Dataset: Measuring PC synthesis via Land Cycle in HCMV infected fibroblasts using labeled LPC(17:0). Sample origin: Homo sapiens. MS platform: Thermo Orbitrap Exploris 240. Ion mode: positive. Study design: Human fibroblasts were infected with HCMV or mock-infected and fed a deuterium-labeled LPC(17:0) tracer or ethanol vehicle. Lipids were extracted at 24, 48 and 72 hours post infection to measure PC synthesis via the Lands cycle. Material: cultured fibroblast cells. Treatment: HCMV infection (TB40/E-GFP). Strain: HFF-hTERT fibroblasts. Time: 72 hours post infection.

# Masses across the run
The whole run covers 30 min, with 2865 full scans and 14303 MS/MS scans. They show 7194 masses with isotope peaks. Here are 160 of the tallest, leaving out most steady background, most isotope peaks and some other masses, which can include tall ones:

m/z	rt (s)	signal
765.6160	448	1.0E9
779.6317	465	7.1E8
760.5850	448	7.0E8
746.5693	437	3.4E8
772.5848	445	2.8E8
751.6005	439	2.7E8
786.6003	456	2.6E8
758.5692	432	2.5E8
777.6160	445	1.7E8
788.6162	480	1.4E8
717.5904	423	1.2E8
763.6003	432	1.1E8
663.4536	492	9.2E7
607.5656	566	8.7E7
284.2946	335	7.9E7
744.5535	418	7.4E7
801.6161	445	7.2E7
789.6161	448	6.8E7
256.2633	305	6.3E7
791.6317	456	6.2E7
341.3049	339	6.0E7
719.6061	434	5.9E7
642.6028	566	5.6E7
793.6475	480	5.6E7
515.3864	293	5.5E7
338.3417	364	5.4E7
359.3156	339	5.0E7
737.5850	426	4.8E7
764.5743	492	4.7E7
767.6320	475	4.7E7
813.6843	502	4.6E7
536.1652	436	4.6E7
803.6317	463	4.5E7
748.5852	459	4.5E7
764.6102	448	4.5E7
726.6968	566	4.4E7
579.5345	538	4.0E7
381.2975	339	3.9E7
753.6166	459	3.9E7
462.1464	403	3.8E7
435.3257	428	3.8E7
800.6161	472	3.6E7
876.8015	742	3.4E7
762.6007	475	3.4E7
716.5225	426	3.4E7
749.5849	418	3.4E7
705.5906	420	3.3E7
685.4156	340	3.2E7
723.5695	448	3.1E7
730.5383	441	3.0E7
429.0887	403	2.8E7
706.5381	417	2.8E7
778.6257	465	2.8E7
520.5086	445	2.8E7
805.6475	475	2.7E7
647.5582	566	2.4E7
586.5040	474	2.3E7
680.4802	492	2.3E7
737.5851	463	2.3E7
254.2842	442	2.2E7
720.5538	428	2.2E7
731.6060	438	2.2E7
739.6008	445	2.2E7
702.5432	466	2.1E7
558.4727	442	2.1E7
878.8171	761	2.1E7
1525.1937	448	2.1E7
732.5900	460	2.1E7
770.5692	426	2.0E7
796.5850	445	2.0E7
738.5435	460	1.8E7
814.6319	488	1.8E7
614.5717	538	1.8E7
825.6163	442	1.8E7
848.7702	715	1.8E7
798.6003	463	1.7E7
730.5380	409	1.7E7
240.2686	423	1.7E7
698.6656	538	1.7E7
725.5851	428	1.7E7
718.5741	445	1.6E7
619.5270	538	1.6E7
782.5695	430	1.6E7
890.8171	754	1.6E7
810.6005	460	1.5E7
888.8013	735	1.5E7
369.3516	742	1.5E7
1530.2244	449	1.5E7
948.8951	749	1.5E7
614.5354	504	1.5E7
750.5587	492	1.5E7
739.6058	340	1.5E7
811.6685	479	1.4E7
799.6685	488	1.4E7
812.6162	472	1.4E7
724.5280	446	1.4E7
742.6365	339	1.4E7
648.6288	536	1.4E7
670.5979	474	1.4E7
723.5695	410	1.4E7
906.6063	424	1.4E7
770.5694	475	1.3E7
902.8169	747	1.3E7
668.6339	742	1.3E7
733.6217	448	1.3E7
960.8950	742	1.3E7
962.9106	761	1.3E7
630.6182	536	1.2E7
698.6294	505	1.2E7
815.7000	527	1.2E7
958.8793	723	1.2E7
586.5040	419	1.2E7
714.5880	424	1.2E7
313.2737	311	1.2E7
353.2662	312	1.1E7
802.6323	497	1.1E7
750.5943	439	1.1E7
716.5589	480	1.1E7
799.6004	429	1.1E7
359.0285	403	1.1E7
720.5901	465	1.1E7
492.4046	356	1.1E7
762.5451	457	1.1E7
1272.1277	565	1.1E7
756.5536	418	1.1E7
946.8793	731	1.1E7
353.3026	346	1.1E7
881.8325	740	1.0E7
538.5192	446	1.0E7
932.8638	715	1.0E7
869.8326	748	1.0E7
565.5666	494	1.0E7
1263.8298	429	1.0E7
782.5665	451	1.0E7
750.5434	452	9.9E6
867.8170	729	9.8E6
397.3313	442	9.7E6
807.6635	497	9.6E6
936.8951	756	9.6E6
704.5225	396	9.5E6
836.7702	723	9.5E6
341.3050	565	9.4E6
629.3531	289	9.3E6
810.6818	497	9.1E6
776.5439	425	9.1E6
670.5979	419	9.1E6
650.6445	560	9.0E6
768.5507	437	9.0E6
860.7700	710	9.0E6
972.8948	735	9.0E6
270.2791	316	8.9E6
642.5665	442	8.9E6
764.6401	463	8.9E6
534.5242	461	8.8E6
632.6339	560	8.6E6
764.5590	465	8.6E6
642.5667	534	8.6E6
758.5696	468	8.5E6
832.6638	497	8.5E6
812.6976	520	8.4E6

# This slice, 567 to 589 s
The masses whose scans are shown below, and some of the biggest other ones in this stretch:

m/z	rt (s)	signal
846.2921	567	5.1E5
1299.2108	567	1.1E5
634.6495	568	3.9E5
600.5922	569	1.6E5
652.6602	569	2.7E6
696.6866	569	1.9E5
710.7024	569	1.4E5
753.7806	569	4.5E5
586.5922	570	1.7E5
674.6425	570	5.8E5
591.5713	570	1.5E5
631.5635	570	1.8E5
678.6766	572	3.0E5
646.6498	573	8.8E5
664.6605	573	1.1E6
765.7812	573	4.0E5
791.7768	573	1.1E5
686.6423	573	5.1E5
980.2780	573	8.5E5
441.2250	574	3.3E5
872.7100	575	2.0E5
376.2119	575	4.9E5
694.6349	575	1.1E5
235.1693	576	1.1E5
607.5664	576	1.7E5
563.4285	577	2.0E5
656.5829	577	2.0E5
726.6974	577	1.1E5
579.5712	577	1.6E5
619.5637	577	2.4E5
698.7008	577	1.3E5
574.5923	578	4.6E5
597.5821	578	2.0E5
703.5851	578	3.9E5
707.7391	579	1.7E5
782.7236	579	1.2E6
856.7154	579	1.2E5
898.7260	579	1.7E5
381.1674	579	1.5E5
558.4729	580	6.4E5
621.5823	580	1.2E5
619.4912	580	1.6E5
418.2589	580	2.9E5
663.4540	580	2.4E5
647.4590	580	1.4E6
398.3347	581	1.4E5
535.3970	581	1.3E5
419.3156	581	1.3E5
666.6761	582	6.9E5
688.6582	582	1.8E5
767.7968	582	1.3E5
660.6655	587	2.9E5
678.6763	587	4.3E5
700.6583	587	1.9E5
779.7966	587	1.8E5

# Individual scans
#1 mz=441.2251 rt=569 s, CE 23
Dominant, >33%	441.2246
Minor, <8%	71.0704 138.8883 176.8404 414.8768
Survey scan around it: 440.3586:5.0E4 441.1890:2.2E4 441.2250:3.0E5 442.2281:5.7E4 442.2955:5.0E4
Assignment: Tentative composition C24H34NaO6+. Another ion of the same compound would help confirm this.

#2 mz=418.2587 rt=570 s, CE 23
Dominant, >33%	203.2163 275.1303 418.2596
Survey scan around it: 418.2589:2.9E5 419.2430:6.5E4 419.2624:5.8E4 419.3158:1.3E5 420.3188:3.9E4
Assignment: Tentative composition C24H36NO5+. Another ion of the same compound would help confirm this.

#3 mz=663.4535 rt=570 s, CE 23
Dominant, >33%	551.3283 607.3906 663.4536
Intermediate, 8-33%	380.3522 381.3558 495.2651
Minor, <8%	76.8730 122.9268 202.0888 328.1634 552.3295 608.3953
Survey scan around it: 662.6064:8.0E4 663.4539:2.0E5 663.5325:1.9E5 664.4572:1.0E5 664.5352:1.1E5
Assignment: Likely Tris(2,4-di-tert-butylphenyl)phosphate, CC(C)(C)c1ccc(OP(=O)(Oc2ccc(C(C)(C)C)cc2C(C)(C)C)Oc2ccc(C(C)(C)C)cc2C(C)(C)C)c(C(C)(C)C)c1 (C42H63O4P, [M+H]+). Estimated probability 0.78. The spectrum may be mixed.
Ranked candidates for C42H63O4P [M+H]+: Tris(2,4-di-tert-butylphenyl)phosphate, CC(C)(C)c1ccc(OP(=O)(Oc2ccc(C(C)(C)C)cc2C(C)(C)C)Oc2ccc(C(C)(C)C)cc2C(C)(C)C)c(C(C)(C)C)c1, p=0.78 | other, p=0.22
Annotated peaks: 663.4536 C42H64O4P+ precursor | 607.3906 C38H56O4P+ | 551.3283 C34H48O4P+ | 495.2651 C30H40O4P+

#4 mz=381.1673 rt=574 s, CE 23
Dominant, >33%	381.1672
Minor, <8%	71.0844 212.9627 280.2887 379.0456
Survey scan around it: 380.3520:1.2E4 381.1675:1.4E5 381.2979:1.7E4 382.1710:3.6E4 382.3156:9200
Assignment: Tentative composition C21H26NaO5+. Another ion of the same compound would help confirm this.

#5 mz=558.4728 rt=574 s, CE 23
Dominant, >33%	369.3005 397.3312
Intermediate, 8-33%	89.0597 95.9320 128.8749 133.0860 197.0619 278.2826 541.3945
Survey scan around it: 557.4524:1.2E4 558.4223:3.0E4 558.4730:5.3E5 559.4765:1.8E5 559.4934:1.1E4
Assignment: Tentative composition C32H64NO6+.
Annotated peaks: 397.3312 C24H45O4+ | 369.3005 C22H41O4+

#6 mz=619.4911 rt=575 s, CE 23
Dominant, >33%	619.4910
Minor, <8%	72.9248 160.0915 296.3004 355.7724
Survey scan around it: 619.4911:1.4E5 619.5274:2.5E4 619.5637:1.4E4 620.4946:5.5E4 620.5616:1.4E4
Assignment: Tentative composition C36H68NaO6+. Another ion of the same compound would help confirm this.

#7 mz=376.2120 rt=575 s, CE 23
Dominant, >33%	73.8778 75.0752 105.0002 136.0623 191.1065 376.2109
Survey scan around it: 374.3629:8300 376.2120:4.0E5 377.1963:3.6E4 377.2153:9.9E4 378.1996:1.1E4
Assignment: Tentative composition C21H30NO5+. This scan alone may not settle the call. Some main peaks are unassigned, so the spectrum may be mixed.

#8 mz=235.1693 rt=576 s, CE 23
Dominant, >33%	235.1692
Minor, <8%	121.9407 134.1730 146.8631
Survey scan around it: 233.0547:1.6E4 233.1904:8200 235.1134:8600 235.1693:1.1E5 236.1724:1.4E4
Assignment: Tentative composition C15H23O2+.

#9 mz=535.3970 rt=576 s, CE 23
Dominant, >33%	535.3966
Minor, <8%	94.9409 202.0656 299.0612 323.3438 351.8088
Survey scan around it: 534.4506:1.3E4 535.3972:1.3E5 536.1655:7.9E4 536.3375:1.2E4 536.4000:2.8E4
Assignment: Tentative composition C30H56NaO6+. This scan alone may not settle the call.

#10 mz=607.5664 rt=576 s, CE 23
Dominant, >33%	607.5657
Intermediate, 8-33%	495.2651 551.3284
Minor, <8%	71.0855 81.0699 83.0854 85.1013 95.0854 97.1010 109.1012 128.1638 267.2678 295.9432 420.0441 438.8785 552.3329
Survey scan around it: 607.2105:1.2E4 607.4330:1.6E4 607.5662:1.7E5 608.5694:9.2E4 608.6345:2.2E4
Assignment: Composition C39H75O4+; not identified further.

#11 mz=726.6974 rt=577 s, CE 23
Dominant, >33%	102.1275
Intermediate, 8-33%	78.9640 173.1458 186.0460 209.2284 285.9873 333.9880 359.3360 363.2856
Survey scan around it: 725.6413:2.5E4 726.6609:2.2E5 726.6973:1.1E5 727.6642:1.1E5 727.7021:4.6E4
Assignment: Tentative composition C45H92NO5+. This scan alone may not settle the call. Estimated probability 0.72. The spectrum may be mixed.

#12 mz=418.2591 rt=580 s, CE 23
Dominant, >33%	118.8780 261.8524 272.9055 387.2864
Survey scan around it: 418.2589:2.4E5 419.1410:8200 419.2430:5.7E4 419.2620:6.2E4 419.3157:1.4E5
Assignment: Tentative composition C24H36NO5+. This scan alone may not settle the call. Some main peaks are unassigned, so the spectrum may be mixed.

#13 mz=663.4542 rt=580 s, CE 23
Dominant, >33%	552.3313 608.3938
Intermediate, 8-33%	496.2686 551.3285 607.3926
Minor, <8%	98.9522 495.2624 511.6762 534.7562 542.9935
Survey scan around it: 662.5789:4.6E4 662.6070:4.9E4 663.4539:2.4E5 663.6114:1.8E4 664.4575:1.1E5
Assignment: Ion C42H64O4P+, likely [M+H]+ of C42H63O4P; structure open.

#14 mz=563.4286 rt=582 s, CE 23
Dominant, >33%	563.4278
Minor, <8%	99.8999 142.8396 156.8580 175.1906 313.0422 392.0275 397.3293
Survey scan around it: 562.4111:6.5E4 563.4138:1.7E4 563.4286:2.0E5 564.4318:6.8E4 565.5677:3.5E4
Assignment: Composition C32H60NaO6+; not identified further. Another ion of the same compound would help confirm this.

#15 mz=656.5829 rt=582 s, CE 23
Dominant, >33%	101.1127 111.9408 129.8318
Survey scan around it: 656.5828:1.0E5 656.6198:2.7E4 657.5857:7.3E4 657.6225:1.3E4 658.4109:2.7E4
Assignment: Tentative composition C39H78NO6+. This scan alone may not settle the call. Some main peaks are unassigned, so the spectrum may be mixed.

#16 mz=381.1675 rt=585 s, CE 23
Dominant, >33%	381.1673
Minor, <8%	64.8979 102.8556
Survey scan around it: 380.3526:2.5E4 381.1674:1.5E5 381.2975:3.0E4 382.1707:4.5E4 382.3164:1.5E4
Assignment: Tentative composition C21H26NaO5+. Another ion of the same compound would help confirm this.

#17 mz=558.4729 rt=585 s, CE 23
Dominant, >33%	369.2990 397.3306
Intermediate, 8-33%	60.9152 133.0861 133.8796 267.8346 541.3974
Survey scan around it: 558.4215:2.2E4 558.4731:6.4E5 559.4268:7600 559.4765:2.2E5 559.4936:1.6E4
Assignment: Tentative composition C32H64NO6+.
Annotated peaks: 397.3306 C24H45O4+ | 369.2990 C22H41O4+

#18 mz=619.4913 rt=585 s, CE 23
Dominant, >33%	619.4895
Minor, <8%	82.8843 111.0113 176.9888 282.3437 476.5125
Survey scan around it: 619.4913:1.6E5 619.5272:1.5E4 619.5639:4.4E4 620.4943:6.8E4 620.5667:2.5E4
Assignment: Tentative composition C36H68NaO6+. This scan alone may not settle the call.

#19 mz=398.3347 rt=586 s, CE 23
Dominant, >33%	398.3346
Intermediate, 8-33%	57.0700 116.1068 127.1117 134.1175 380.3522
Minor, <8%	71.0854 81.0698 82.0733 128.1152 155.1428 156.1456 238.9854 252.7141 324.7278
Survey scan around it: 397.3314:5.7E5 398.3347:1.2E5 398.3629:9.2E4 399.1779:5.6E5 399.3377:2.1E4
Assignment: Composition C24H45O4+; not identified further. The selected precursor is its M+1 isotope peak.

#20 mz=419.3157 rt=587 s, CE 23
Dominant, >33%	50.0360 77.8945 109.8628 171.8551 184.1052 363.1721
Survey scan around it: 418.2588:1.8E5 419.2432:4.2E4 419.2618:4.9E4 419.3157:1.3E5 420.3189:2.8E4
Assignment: Tentative composition C26H43O4+. This scan alone may not settle the call. Some main peaks are unassigned, so the spectrum may be mixed.

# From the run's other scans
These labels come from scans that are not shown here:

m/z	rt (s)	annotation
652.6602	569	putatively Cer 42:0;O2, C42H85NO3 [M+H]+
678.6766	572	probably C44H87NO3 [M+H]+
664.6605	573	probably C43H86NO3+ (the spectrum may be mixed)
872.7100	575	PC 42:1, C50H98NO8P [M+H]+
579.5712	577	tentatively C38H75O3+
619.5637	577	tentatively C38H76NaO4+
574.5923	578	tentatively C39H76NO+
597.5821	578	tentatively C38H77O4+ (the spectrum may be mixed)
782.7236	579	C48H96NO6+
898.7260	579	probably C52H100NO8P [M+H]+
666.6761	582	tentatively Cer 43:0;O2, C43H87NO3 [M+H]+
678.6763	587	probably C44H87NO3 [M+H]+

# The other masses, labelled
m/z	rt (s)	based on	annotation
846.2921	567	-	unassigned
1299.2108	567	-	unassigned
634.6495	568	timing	probably [M+H-H2O]+ of the molecule that gives 652.6602 (putatively Cer 42:0;O2)
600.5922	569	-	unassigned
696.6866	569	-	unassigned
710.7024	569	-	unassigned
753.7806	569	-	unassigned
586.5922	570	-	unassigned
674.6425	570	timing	probably [M+Na]+ of the molecule that gives 652.6602 (putatively Cer 42:0;O2)
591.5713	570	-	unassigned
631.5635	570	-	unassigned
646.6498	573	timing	probably [M+H-H2O]+ of the molecule that gives 664.6605 (C43H85NO3)
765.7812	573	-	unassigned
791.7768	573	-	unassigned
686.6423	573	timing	probably [M+Na]+ of the molecule that gives 664.6605 (C43H85NO3)
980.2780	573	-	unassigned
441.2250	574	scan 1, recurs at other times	tentatively C24H34NaO6+ (perhaps background, or a peak's tail)
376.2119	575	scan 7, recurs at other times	tentatively C21H30NO5+ (the spectrum may be mixed) (perhaps background, or a peak's tail)
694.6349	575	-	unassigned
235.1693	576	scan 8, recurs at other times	tentatively C15H23O2+ (perhaps background, or a peak's tail)
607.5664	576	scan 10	probably C39H75O4+
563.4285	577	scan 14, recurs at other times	probably C32H60NaO6+ (perhaps background, or a peak's tail)
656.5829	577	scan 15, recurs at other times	tentatively C39H78NO6+ (the spectrum may be mixed) (perhaps background, or a peak's tail)
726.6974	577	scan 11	tentatively C45H92NO5+ (the spectrum may be mixed)
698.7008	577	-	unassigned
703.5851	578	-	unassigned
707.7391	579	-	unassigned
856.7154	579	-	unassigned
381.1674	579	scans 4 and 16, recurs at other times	tentatively C21H26NaO5+ (perhaps background, or a peak's tail)
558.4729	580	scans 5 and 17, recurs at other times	tentatively C32H64NO6+ (perhaps background, or a peak's tail)
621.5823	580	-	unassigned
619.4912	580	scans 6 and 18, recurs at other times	tentatively C36H68NaO6+ (perhaps background, or a peak's tail)
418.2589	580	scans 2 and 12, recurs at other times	tentatively C24H36NO5+ (perhaps background, or a peak's tail)
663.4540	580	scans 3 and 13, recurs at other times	likely Tris(2,4-di-tert-butylphenyl)phosphate, C42H63O4P [M+H]+ (the spectrum may be mixed), usually a lab contaminant (perhaps background, or a peak's tail)
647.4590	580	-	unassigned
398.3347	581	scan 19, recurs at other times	perhaps an isotope peak of C24H45O4+ (perhaps background, or a peak's tail)
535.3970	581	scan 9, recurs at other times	tentatively C30H56NaO6+ (perhaps background, or a peak's tail)
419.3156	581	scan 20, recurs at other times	tentatively C26H43O4+ (the spectrum may be mixed) (perhaps background, or a peak's tail)
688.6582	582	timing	probably [M+Na]+ of the molecule that gives 666.6761 (tentatively Cer 43:0;O2)
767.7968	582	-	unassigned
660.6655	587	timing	probably [M+H-H2O]+ of the molecule that gives 678.6763 (C44H87NO3)
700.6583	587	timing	probably [M+Na]+ of the molecule that gives 678.6763 (C44H87NO3)
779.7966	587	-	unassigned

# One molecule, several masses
- At 569 s, 3 masses probably come from one molecule, putatively Cer 42:0;O2 (C42H85NO3): 652.6602 [M+H]+, 674.6425 [M+Na]+ and 634.6495 [M+H-H2O]+.
- At 573 s, 3 masses probably come from one molecule, C43H85NO3: 664.6605 [M+H]+, 686.6423 [M+Na]+ and 646.6498 [M+H-H2O]+.
- At 582 s, 2 masses probably come from one molecule, tentatively Cer 43:0;O2 (C43H87NO3): 666.6761 [M+H]+ and 688.6582 [M+Na]+.
- At 587 s, 3 masses probably come from one molecule, C44H87NO3: 678.6763 [M+H]+, 700.6583 [M+Na]+ and 660.6655 [M+H-H2O]+.